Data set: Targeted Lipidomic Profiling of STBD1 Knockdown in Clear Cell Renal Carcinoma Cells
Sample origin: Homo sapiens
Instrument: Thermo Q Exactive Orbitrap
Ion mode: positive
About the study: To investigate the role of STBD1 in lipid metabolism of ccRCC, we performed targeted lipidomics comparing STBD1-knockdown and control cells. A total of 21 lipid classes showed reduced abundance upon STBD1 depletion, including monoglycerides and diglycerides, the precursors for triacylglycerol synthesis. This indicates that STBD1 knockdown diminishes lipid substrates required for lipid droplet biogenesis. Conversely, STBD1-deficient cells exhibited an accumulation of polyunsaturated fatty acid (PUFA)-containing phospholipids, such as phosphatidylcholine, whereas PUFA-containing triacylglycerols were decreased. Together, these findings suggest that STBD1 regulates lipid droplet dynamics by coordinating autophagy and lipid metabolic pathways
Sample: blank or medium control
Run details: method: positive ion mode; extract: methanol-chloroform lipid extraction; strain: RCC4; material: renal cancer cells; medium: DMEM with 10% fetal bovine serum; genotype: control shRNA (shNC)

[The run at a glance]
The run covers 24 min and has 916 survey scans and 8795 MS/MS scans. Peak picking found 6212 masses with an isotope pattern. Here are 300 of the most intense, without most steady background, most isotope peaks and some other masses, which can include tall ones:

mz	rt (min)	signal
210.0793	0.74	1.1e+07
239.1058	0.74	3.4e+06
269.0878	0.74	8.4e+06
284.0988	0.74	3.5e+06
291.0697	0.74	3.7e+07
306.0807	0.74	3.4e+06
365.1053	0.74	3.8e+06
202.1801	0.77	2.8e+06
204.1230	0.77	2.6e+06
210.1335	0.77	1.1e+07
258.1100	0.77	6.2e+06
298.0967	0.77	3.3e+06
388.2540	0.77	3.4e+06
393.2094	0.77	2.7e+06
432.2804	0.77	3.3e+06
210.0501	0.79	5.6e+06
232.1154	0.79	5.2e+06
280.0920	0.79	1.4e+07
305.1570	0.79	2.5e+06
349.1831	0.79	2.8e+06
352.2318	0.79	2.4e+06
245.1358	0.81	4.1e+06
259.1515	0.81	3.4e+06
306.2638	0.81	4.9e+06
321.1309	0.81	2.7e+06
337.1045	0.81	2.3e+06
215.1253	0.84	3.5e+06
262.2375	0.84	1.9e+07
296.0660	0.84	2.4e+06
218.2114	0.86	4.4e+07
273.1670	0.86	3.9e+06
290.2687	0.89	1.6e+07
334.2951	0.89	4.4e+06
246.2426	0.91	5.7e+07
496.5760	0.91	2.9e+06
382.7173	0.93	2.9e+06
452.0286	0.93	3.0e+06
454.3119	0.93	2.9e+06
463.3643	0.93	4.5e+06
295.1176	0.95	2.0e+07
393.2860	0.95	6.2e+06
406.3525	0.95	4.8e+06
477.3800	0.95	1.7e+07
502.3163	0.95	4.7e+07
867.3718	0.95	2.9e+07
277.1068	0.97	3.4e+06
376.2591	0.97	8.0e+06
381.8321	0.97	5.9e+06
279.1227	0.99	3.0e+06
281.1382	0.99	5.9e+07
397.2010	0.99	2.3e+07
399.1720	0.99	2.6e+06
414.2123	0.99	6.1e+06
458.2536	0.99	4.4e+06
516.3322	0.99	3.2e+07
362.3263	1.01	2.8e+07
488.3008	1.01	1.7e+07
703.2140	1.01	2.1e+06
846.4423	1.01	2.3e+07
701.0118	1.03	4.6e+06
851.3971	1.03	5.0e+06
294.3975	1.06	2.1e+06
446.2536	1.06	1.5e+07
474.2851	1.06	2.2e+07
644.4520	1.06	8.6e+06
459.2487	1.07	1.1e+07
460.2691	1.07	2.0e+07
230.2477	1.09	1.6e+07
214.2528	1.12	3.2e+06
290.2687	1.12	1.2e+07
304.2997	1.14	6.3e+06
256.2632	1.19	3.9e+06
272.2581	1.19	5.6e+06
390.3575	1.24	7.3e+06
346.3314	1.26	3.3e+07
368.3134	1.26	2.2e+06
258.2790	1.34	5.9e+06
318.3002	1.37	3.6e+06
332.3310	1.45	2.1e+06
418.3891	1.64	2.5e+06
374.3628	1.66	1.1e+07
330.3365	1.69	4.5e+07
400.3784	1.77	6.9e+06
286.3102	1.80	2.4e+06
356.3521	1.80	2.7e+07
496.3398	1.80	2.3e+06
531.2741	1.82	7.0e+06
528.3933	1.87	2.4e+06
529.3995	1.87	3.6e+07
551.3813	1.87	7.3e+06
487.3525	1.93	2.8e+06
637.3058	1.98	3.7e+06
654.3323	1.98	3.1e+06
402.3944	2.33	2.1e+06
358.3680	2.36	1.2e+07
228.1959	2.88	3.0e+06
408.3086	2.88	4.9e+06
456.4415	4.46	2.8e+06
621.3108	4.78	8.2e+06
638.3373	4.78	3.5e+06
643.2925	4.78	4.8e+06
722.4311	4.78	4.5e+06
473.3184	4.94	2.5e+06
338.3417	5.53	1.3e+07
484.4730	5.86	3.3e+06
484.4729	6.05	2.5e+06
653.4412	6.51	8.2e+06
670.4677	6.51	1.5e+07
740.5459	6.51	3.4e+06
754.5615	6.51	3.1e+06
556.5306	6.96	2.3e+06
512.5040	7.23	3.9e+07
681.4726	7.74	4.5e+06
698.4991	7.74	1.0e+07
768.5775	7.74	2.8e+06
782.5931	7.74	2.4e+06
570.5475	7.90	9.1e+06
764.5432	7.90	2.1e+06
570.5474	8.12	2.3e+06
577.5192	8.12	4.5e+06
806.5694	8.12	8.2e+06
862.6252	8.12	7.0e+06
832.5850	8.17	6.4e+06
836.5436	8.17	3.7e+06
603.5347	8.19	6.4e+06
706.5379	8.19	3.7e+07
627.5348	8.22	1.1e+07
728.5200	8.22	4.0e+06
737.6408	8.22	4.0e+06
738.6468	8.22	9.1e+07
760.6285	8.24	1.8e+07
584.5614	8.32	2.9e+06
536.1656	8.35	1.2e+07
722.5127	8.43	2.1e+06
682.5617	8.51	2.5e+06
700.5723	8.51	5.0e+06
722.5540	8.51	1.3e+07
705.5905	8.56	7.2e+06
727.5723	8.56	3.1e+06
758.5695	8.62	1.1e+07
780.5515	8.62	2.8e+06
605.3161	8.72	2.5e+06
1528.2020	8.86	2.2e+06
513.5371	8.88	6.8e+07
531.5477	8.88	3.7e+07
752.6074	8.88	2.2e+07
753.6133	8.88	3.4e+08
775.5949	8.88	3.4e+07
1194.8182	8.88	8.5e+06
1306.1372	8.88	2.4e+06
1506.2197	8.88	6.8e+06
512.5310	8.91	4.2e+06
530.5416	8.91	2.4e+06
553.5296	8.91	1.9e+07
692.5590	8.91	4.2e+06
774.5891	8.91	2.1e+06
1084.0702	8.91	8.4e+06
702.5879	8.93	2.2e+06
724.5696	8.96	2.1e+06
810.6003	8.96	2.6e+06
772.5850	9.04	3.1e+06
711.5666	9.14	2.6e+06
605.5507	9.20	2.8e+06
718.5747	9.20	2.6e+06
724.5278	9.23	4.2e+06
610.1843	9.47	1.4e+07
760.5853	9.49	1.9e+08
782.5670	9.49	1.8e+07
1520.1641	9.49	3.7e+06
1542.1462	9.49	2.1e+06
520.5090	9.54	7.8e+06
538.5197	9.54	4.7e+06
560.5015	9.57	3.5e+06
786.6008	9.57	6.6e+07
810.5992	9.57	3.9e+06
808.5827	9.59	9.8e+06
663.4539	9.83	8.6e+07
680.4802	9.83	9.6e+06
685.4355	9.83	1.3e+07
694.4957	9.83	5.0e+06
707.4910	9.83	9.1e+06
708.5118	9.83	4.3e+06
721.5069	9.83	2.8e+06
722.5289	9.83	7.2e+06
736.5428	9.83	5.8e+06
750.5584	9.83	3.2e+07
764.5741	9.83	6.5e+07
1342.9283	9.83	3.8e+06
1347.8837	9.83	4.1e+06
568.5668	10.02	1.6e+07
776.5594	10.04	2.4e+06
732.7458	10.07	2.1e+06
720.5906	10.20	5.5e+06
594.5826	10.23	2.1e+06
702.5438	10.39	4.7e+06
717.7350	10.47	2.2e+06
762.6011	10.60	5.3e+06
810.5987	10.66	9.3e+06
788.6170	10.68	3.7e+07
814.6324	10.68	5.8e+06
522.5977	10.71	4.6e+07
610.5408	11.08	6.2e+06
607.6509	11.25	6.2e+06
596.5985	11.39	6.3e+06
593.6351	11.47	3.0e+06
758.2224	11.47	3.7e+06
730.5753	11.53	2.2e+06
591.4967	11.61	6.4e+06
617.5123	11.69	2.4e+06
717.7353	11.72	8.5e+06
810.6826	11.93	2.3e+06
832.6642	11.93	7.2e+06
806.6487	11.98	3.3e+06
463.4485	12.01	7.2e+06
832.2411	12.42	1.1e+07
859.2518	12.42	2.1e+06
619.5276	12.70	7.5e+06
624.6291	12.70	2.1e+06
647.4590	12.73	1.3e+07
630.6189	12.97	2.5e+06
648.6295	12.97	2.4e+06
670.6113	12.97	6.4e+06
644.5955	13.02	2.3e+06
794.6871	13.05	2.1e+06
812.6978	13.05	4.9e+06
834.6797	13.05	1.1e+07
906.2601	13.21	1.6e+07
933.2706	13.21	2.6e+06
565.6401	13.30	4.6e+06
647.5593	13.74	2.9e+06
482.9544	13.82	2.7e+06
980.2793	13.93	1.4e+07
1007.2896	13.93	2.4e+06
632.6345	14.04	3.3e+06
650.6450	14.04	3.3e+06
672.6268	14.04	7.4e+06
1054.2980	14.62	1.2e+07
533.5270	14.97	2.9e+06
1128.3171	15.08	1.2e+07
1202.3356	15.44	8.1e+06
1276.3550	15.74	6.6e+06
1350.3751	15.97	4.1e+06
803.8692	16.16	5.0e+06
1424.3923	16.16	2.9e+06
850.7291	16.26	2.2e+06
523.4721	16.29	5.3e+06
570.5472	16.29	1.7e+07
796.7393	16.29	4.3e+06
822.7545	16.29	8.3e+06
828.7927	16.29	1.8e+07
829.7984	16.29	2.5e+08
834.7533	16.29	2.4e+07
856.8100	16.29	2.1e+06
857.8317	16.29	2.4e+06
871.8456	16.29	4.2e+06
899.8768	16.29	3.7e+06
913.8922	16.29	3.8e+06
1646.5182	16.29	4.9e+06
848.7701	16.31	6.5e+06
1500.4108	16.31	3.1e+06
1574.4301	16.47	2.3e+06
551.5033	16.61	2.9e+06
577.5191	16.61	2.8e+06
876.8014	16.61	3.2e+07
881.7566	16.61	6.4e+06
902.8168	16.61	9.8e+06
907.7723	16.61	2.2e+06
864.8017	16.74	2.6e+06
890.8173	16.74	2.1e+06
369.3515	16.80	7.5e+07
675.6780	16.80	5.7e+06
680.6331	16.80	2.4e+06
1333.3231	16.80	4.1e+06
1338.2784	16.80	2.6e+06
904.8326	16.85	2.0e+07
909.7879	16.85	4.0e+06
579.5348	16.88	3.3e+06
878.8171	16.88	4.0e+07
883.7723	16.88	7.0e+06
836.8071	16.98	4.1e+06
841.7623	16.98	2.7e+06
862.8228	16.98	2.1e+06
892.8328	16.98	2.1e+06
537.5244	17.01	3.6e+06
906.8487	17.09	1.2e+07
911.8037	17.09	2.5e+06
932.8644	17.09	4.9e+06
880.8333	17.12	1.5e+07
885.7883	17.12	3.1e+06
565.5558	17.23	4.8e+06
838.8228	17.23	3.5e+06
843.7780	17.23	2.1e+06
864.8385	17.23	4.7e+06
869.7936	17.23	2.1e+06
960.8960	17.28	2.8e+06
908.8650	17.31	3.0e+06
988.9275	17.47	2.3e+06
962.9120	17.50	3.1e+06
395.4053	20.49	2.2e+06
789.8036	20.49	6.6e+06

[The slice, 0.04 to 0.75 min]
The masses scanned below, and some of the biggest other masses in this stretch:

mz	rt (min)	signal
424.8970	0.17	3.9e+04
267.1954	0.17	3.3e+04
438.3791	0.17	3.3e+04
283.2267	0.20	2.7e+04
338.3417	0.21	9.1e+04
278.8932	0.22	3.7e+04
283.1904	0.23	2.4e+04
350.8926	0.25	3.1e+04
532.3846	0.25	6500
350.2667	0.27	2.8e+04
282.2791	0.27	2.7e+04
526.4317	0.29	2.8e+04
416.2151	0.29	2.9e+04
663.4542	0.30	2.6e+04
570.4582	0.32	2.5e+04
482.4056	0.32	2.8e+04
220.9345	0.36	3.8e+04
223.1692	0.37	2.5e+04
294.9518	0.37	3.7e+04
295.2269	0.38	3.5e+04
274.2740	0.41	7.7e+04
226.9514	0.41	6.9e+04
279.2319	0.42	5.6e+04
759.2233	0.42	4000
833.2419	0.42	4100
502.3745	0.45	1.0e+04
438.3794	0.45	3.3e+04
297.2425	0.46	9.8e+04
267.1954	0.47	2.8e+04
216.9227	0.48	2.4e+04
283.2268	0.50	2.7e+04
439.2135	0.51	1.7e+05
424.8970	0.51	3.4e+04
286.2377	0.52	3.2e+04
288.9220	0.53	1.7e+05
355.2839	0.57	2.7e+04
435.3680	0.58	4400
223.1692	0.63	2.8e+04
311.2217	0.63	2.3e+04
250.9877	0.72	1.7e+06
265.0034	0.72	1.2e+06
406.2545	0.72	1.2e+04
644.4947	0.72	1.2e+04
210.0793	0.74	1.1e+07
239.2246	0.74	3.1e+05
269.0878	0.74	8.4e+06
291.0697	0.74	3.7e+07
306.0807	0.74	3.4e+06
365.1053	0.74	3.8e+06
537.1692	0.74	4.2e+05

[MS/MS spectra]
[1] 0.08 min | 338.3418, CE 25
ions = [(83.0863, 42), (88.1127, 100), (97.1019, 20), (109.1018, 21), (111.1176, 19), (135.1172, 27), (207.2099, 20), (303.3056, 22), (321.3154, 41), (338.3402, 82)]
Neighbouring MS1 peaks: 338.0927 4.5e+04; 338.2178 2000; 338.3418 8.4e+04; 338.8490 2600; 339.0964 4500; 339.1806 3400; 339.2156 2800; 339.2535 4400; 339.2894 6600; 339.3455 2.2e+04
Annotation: Precursor loses H2O + NH3 to 303.3056. Small ions: 135.1172 C10H15+, 111.1176 C8H15+, 109.1018 C8H13+, 97.1019 C7H13+, 88.1127 C5H14N+, 83.0863 C6H11+.

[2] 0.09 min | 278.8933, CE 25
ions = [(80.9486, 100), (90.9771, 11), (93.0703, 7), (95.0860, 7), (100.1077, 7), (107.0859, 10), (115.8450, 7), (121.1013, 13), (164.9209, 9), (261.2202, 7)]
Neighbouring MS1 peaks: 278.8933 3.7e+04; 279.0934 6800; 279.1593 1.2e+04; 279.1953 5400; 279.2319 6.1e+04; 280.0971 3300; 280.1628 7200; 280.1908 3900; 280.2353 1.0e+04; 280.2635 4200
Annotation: Likely inorganic or metal-containing ion. This scan alone may not settle the call. Confidence 0.78. The spectrum may be mixed.

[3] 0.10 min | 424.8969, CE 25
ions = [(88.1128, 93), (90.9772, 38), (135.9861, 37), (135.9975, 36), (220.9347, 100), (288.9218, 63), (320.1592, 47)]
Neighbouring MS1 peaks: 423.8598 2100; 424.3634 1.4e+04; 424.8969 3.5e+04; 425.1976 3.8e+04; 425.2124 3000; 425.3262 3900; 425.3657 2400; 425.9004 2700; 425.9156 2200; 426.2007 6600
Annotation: Likely inorganic or metal-containing ion. Confidence 0.80. The spectrum may be mixed.

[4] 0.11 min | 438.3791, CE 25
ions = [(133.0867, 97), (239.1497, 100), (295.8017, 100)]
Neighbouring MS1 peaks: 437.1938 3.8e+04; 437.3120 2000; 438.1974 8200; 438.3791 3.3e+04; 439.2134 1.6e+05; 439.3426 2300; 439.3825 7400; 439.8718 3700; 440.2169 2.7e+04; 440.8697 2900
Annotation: Best ion formula, uncertain: C23H52NO6+. Confidence 0.53.
Fragment ions:
- 239.1497 = C10H23O6+
Ranked candidates for C23H48O6 [M+NH4]+:
- 2-[2-[2-[2-(2-tridecoxyethoxy)ethoxy]ethoxy]ethoxy]ethanol, CCCCCCCCCCCCCOCCOCCOCCOCCOCCO 0.15
- none of these 0.85

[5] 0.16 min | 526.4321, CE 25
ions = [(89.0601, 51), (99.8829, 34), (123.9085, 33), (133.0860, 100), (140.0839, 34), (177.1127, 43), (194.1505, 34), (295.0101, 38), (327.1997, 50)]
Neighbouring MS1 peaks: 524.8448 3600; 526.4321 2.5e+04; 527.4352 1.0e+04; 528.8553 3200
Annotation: Best ion formula, uncertain: C27H60NO8+. This scan alone may not settle the call. Confidence 0.73.

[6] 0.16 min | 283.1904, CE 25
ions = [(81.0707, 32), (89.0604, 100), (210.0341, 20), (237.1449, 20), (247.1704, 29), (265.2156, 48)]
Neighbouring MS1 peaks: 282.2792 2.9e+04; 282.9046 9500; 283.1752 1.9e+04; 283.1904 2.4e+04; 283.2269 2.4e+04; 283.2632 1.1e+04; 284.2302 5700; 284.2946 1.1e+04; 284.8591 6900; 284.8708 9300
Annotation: Best ion formula, uncertain: C16H27O4+. This scan alone may not settle the call. Confidence 0.83. The spectrum may be mixed.
Fragment ions:
- 247.1704 = C16H23O2+ (2 H2O lost)
- 81.0707 = C6H9+

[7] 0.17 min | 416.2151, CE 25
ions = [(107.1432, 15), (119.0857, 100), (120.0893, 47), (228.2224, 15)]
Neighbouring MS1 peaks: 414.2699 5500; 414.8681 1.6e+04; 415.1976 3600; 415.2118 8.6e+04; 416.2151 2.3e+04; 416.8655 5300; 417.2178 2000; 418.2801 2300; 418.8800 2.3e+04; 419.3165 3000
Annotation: Best ion formula, uncertain: C24H31O6+. The selected precursor is its M+1 isotope peak. Confidence 0.90.

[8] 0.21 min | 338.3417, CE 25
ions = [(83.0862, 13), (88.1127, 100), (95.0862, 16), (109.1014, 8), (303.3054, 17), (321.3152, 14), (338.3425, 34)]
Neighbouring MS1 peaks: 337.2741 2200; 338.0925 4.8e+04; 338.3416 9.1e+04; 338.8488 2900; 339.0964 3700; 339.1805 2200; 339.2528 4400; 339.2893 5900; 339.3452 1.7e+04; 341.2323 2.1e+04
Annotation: Probably FA 22:1 amide, C22H43NO, as [M+H]+. Confidence 0.80.
Fragment ions:
- 338.3425 = precursor
- 303.3054 = C22H39+ (H2O + NH3 lost)
- 109.1014 = C8H13+
- 95.0862 = C7H11+
- 88.1127 = C5H14N+
- 83.0862 = C6H11+

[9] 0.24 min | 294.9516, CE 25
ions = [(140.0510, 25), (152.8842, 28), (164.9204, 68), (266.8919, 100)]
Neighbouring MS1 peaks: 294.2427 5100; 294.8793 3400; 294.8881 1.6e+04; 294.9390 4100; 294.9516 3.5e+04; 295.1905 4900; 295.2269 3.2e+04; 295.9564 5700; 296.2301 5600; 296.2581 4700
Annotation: Likely inorganic or metal-containing ion. Confidence 0.65. The spectrum may be mixed.

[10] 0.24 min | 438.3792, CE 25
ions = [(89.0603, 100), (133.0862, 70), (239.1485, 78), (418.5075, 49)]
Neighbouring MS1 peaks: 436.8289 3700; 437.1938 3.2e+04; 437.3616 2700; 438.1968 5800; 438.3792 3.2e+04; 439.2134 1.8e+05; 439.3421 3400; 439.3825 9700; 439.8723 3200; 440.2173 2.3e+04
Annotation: Likely formula C23H48O6 ([M+NH4]+, ion C23H52NO6+). Confidence 0.81. Likely class: Organooxygen compounds. This scan alone may not settle the call.

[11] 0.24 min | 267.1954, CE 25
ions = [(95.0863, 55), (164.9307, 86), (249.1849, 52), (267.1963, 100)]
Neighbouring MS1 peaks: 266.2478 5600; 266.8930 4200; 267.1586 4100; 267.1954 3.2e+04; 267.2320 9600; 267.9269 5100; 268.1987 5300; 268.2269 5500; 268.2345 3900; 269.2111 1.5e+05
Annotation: Best ion formula, uncertain: C16H27O3+. This scan alone may not settle the call.

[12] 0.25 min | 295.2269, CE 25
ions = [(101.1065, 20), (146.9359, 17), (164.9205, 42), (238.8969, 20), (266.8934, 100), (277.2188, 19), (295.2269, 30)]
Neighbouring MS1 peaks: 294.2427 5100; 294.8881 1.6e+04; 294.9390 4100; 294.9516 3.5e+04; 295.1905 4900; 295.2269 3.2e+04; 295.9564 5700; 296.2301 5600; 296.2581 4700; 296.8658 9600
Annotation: Best ion formula, uncertain: C18H31O3+. This scan alone may not settle the call. Some main peaks are unassigned, so the spectrum may be mixed. The spectrum may be mixed.

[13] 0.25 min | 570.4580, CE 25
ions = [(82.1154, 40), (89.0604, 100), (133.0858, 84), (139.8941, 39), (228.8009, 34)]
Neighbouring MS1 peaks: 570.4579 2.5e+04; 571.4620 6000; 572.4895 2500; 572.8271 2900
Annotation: Best ion formula, uncertain: C29H64NO9+. Confidence 0.64.
Fragment ions:
- 133.0858 = C6H13O3+
- 89.0604 = C4H9O2+

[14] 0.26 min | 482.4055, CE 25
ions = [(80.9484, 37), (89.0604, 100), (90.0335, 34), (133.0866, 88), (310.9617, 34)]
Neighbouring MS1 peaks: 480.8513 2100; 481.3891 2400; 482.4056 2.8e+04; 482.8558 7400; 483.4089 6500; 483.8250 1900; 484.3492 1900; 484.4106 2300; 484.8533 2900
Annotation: Ion formula C25H56NO7+; adduct and structure open. Confidence 0.98. Likely class: Organooxygen compounds. This scan alone may not settle the call.

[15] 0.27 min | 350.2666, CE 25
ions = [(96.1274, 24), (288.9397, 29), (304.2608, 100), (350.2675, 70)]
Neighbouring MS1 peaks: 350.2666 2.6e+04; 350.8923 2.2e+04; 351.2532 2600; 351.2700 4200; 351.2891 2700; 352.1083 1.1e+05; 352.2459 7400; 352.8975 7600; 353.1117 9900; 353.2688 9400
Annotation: Best ion formula, uncertain: C19H37NNaO3+. This scan alone may not settle the call.

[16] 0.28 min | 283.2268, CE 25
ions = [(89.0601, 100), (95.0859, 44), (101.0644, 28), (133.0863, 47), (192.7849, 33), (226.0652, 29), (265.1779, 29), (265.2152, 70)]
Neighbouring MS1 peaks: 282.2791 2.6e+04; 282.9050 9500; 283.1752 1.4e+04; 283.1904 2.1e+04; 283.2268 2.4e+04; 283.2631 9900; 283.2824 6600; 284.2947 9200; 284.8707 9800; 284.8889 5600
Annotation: Best ion formula, uncertain: C17H31O3+. This scan alone may not settle the call. Confidence 0.82. The spectrum may be mixed.
Fragment ions:
- 95.0859 = C7H11+

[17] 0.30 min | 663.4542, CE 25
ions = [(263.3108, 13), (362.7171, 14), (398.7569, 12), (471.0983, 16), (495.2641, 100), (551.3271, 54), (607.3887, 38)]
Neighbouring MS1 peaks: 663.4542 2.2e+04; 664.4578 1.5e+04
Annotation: Ion formula C42H64O4P+; adduct and structure open. This scan alone may not settle the call.

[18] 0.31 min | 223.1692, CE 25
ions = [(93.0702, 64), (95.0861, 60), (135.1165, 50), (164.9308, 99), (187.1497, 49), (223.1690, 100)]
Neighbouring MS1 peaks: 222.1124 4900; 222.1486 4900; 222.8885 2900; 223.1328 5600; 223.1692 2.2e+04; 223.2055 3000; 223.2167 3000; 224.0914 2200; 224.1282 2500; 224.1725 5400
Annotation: Ion formula C14H23O2+; adduct and structure open. Confidence 0.94.
Fragment ions:
- 223.1690 = precursor
- 187.1497 = C14H19+ (2 H2O lost)
- 95.0861 = C7H11+
- 93.0702 = C7H9+
Ranked candidates for C14H22O2 [M+H]+:
- C=C(C)C1C=CC(C)(OC(=O)C(C)C)CC1 0.12
- C=C(C)C1CC=C(C)C(OC(=O)C(C)C)C1 0.06
- CC1=CC(OC(=O)C(C)C)C2CC1C2(C)C 0.05
- none of these 0.77

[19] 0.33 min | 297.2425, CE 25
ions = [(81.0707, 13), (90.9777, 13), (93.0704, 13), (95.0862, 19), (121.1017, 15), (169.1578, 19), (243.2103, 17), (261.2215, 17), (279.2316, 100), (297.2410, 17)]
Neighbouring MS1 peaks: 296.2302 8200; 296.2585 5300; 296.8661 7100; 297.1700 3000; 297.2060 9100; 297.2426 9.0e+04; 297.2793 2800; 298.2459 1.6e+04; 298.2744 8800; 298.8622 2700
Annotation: Ion formula C18H33O3+; adduct and structure open.

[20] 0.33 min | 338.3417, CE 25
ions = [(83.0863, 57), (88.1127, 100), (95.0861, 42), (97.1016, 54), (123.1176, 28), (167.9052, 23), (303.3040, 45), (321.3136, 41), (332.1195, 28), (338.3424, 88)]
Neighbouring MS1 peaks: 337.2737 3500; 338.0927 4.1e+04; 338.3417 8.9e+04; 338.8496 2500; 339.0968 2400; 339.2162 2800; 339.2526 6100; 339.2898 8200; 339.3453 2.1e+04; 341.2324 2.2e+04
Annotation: Probably FA 22:1 amide, C22H43NO, as [M+H]+. Confidence 0.77.
Fragment ions:
- 338.3424 = precursor
- 123.1176 = C9H15+
- 97.1016 = C7H13+
- 95.0861 = C7H11+
- 88.1127 = C5H14N+
- 83.0863 = C6H11+

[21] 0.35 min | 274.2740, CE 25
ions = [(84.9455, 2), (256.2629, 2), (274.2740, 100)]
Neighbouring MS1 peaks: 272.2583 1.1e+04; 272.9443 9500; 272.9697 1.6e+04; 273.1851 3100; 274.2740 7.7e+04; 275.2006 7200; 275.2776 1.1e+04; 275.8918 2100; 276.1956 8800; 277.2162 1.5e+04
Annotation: Best ion formula, uncertain: C16H36NO2+. This scan alone may not settle the call.

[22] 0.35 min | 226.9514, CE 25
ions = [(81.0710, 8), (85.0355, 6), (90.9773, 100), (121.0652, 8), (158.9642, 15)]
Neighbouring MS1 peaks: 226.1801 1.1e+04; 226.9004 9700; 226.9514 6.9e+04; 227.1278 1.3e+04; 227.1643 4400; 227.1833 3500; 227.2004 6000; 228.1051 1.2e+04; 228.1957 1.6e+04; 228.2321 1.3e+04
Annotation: Likely salt cluster ion. Confidence 0.65.

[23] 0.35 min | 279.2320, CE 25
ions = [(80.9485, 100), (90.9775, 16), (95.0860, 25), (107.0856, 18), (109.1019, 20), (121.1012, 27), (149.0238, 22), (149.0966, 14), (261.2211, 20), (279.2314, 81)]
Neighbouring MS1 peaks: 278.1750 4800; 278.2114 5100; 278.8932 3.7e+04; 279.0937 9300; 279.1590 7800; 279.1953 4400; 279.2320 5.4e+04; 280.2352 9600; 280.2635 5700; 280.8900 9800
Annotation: Small ions: 149.0966 C10H13O+, 109.1019 C8H13+, 107.0856 C8H11+, 95.0860 C7H11+. The spectrum may be mixed.

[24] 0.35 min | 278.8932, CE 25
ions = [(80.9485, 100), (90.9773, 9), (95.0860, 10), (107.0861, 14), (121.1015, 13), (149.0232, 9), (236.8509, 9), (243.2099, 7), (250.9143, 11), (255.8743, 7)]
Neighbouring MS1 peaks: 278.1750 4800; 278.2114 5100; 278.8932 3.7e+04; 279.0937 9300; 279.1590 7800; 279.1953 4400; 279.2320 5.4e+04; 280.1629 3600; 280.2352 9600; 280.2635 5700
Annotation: Likely inorganic or metal-containing ion. This scan alone may not settle the call. Confidence 0.78. The spectrum may be mixed.

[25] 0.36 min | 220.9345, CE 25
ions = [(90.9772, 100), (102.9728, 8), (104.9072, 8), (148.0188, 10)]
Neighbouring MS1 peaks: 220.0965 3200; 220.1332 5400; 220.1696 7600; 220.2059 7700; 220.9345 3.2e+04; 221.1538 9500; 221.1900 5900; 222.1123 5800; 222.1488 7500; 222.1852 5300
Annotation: Likely inorganic or metal-containing ion. Confidence 0.65.

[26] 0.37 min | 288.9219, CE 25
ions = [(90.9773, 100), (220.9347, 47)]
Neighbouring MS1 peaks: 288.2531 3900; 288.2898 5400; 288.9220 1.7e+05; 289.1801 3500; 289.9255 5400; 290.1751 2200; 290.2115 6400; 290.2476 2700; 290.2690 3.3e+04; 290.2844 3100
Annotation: Likely inorganic or metal-containing ion. This scan alone may not settle the call. Confidence 0.78.

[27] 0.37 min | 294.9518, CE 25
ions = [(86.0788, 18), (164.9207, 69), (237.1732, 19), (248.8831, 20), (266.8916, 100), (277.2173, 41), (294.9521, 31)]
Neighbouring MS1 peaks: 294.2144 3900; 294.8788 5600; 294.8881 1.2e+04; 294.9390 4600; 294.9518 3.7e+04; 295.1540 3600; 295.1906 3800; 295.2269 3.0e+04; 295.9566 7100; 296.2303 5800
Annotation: Likely inorganic or metal-containing ion. Confidence 0.80. The spectrum may be mixed.

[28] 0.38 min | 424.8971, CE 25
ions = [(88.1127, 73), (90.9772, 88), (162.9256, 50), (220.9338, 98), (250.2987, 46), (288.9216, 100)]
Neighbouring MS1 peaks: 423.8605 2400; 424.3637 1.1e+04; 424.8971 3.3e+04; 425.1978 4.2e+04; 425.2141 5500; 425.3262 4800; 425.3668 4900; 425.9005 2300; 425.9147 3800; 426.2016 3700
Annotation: Likely inorganic or metal-containing ion. Confidence 0.80. The spectrum may be mixed.

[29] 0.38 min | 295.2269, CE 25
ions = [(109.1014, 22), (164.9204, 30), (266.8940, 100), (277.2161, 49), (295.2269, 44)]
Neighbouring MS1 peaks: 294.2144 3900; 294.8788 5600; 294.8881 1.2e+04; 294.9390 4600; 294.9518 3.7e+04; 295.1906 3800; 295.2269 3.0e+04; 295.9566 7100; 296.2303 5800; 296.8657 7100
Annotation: Best ion formula, uncertain: C18H31O3+. This scan alone may not settle the call. The spectrum may be mixed.

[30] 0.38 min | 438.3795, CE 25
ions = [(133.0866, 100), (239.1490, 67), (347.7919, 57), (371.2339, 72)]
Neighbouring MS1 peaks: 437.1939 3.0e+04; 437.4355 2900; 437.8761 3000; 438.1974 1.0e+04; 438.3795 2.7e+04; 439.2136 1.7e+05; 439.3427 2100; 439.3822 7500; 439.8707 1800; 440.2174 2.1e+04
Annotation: Ion formula C23H52NO6+; adduct and structure open. This scan alone may not settle the call.

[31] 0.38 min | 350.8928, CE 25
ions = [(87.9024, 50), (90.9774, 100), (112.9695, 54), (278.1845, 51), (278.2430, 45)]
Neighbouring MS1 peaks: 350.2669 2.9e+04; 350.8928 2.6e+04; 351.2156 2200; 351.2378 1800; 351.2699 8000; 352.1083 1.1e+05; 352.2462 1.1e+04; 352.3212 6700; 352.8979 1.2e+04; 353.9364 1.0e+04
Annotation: Likely inorganic or metal-containing ion. Confidence 0.65.

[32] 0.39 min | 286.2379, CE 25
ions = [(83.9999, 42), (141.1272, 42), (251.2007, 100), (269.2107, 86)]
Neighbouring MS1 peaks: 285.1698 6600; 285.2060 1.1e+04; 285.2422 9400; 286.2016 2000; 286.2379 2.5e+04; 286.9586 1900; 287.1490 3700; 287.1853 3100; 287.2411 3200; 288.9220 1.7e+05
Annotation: Ion formula C16H32NO3+; adduct and structure open.

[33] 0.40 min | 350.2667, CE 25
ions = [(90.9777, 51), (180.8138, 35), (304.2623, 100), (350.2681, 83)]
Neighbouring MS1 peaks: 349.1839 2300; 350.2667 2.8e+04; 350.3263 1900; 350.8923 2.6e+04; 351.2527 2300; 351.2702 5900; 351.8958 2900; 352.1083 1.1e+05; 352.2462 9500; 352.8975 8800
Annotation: Best ion formula, uncertain: C19H37NNaO3+. Confidence 0.84.
Fragment ions:
- 350.2681 = precursor
- 304.2623 = C18H35NNaO+ (CH2O2 lost)
Ranked candidates for C19H37NO3 [M+Na]+:
- Val-C14:0, CCCCCCCCCCCCCC(=O)NC(C(=O)O)C(C)C 0.09
- Ala-C16:0, CCCCCCCCCCCCCCCC(=O)NC(C)C(=O)O 0.06
- none of these 0.85

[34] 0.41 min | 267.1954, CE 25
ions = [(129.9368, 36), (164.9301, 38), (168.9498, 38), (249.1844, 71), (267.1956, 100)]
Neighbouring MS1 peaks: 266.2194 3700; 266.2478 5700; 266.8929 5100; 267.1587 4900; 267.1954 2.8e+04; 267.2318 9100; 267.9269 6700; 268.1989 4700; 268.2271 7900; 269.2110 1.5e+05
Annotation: Best ion formula, uncertain: C16H27O3+. This scan alone may not settle the call.

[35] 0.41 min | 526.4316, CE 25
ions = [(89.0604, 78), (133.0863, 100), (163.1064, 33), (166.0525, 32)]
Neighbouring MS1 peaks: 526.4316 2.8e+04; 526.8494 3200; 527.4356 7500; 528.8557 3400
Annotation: Best ion formula, uncertain: C27H60NO8+. Confidence 0.64.
Ranked candidates for C27H56O8 [M+NH4]+:
- CCCCCCCCCCCCCOCCOCCOCCOCCOCCOCCOCCO 0.07
- CCCCCCCOCCOCCOCCOCCOCCOCCOCCOCCCCCC 0.03
- none of these 0.90

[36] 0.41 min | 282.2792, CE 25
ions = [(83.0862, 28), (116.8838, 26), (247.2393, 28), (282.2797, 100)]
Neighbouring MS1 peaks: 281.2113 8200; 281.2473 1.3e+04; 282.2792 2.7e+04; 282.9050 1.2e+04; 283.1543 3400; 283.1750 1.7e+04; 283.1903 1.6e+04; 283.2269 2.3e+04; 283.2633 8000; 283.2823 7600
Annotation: Best ion formula, uncertain: C18H36NO+.

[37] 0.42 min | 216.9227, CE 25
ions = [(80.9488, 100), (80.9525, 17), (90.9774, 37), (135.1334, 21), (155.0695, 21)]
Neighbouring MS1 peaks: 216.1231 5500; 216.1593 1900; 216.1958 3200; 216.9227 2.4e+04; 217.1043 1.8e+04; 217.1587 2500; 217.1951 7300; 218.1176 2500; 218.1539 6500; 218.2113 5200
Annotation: Likely inorganic or metal-containing ion. Confidence 0.65. The spectrum may be mixed.

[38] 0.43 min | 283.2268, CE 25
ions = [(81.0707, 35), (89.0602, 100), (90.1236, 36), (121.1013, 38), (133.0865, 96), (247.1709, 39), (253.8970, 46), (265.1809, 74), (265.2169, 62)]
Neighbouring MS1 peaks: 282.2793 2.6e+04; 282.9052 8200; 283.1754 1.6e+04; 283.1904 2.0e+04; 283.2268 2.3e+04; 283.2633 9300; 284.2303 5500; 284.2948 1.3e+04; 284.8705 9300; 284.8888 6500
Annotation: Best ion formula, uncertain: C17H31O3+. Confidence 0.84. The spectrum may be mixed.
Fragment ions:
- 265.2169 = C17H29O2+ (H2O lost)
- 121.1013 = C9H13+
- 81.0707 = C6H9+

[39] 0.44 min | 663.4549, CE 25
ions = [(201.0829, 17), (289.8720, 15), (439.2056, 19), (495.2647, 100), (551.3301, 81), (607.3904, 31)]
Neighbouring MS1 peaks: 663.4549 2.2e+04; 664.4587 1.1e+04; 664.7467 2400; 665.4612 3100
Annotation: Ion formula C42H64O4P+; adduct and structure open. This scan alone may not settle the call.

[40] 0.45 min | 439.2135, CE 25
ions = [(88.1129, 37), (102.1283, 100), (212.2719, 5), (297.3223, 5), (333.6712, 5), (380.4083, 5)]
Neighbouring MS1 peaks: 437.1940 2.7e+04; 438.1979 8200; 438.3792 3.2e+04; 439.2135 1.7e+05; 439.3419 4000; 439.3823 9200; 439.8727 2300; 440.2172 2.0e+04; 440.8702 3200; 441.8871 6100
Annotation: Small ions: 102.1283 C6H16N+, 88.1129 C5H14N+. Ranked ion formulas (unconfirmed): C27H27N4O2+ 0.15.

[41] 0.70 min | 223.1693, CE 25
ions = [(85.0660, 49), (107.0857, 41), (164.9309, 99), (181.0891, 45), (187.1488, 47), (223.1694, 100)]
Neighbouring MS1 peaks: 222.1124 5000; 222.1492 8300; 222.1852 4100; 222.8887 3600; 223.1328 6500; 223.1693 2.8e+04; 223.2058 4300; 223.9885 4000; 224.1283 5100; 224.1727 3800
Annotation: Best ion formula, uncertain: C14H23O2+.

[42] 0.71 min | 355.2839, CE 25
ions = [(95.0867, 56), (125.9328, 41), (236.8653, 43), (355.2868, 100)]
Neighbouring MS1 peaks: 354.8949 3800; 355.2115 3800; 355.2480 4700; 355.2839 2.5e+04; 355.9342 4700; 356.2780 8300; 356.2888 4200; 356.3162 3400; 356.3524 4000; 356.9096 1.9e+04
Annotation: Best ion formula, uncertain: C21H39O4+.

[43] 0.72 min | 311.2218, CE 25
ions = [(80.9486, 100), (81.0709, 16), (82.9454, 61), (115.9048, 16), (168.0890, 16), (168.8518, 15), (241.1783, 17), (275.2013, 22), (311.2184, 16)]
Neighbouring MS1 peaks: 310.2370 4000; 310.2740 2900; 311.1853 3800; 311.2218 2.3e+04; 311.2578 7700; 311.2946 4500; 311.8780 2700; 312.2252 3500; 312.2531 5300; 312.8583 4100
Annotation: Precursor loses 2 H2O to 275.2013. Small ions: 168.0890 C6H10N5O+.

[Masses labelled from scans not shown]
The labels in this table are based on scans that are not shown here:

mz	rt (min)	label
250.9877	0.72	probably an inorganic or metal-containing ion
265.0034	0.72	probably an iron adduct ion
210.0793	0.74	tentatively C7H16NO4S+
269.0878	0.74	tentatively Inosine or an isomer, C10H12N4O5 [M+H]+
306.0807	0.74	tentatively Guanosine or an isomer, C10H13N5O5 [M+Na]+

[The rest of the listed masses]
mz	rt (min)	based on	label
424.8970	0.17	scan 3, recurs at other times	probably an inorganic or metal-containing ion (perhaps background, or a peak's tail)
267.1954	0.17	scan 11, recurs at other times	tentatively C16H27O3+ (perhaps background, or a peak's tail)
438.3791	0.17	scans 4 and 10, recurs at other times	probably C23H48O6 [M+NH4]+ (perhaps background, or a peak's tail)
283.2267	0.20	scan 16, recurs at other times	tentatively C17H31O3+ (the spectrum may be mixed) (perhaps background, or a peak's tail)
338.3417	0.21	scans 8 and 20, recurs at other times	likely FA 22:1 amide, C22H43NO [M+H]+, usually a lab contaminant (perhaps background, or a peak's tail)
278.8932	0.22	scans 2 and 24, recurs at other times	probably an inorganic or metal-containing ion (perhaps background, or a peak's tail)
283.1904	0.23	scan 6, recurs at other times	tentatively C16H27O4+ (the spectrum may be mixed) (perhaps background, or a peak's tail)
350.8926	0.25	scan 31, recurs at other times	probably an inorganic or metal-containing ion (perhaps background, or a peak's tail)
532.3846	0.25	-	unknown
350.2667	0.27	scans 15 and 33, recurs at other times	tentatively C19H37NNaO3+ (perhaps background, or a peak's tail)
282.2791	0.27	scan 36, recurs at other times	tentatively C18H36NO+ (perhaps background, or a peak's tail)
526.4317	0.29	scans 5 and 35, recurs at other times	tentatively C27H60NO8+ (perhaps background, or a peak's tail)
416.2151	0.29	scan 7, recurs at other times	perhaps an isotope peak of C24H31O6+ (perhaps background, or a peak's tail)
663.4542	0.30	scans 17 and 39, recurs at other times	probably C42H64O4P+ (perhaps background, or a peak's tail)
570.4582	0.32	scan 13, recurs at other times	tentatively C29H64NO9+ (perhaps background, or a peak's tail)
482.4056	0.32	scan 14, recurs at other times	probably C25H56NO7+ (perhaps background, or a peak's tail)
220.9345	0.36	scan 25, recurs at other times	probably an inorganic or metal-containing ion (perhaps background, or a peak's tail)
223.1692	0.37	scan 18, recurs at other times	C14H23O2+ (perhaps background, or a peak's tail)
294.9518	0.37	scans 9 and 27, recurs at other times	probably an inorganic or metal-containing ion (perhaps background, or a peak's tail)
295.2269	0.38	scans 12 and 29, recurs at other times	tentatively C18H31O3+ (the spectrum may be mixed) (perhaps background, or a peak's tail)
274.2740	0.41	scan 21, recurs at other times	tentatively C16H36NO2+ (perhaps background, or a peak's tail)
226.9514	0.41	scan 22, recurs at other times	probably a salt cluster ion (perhaps background, or a peak's tail)
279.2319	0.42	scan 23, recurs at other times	unknown (perhaps background, or a peak's tail)
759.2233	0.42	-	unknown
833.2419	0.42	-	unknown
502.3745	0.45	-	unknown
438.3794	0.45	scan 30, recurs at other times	probably C23H52NO6+ (perhaps background, or a peak's tail)
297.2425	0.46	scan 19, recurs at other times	probably C18H33O3+ (perhaps background, or a peak's tail)
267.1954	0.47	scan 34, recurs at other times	tentatively C16H27O3+ (perhaps background, or a peak's tail)
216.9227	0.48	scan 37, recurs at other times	probably an inorganic or metal-containing ion (perhaps background, or a peak's tail)
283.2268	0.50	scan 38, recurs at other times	tentatively C17H31O3+ (the spectrum may be mixed) (perhaps background, or a peak's tail)
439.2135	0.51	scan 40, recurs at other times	unknown (perhaps background, or a peak's tail)
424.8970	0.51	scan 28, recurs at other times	probably an inorganic or metal-containing ion (perhaps background, or a peak's tail)
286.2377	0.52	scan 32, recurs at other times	probably C16H32NO3+ (perhaps background, or a peak's tail)
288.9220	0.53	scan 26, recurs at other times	probably an inorganic or metal-containing ion (perhaps background, or a peak's tail)
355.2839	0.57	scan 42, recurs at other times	tentatively C21H39O4+ (perhaps background, or a peak's tail)
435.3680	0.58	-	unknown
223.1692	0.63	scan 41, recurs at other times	tentatively C14H23O2+ (perhaps background, or a peak's tail)
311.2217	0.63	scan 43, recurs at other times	unknown (perhaps background, or a peak's tail)
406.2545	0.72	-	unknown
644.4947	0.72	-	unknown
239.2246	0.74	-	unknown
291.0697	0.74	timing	probably [M+Na]+ of the molecule that gives 269.0878 (tentatively Inosine or an isomer)
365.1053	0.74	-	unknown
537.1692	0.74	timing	probably [2M+H]+ of the molecule that gives 269.0878 (tentatively Inosine or an isomer)

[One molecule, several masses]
- At 0.74 min, 3 masses probably come from one molecule, tentatively Inosine or an isomer (C10H12N4O5): 269.0878 [M+H]+, 291.0697 [M+Na]+ and 537.1692 [2M+H]+.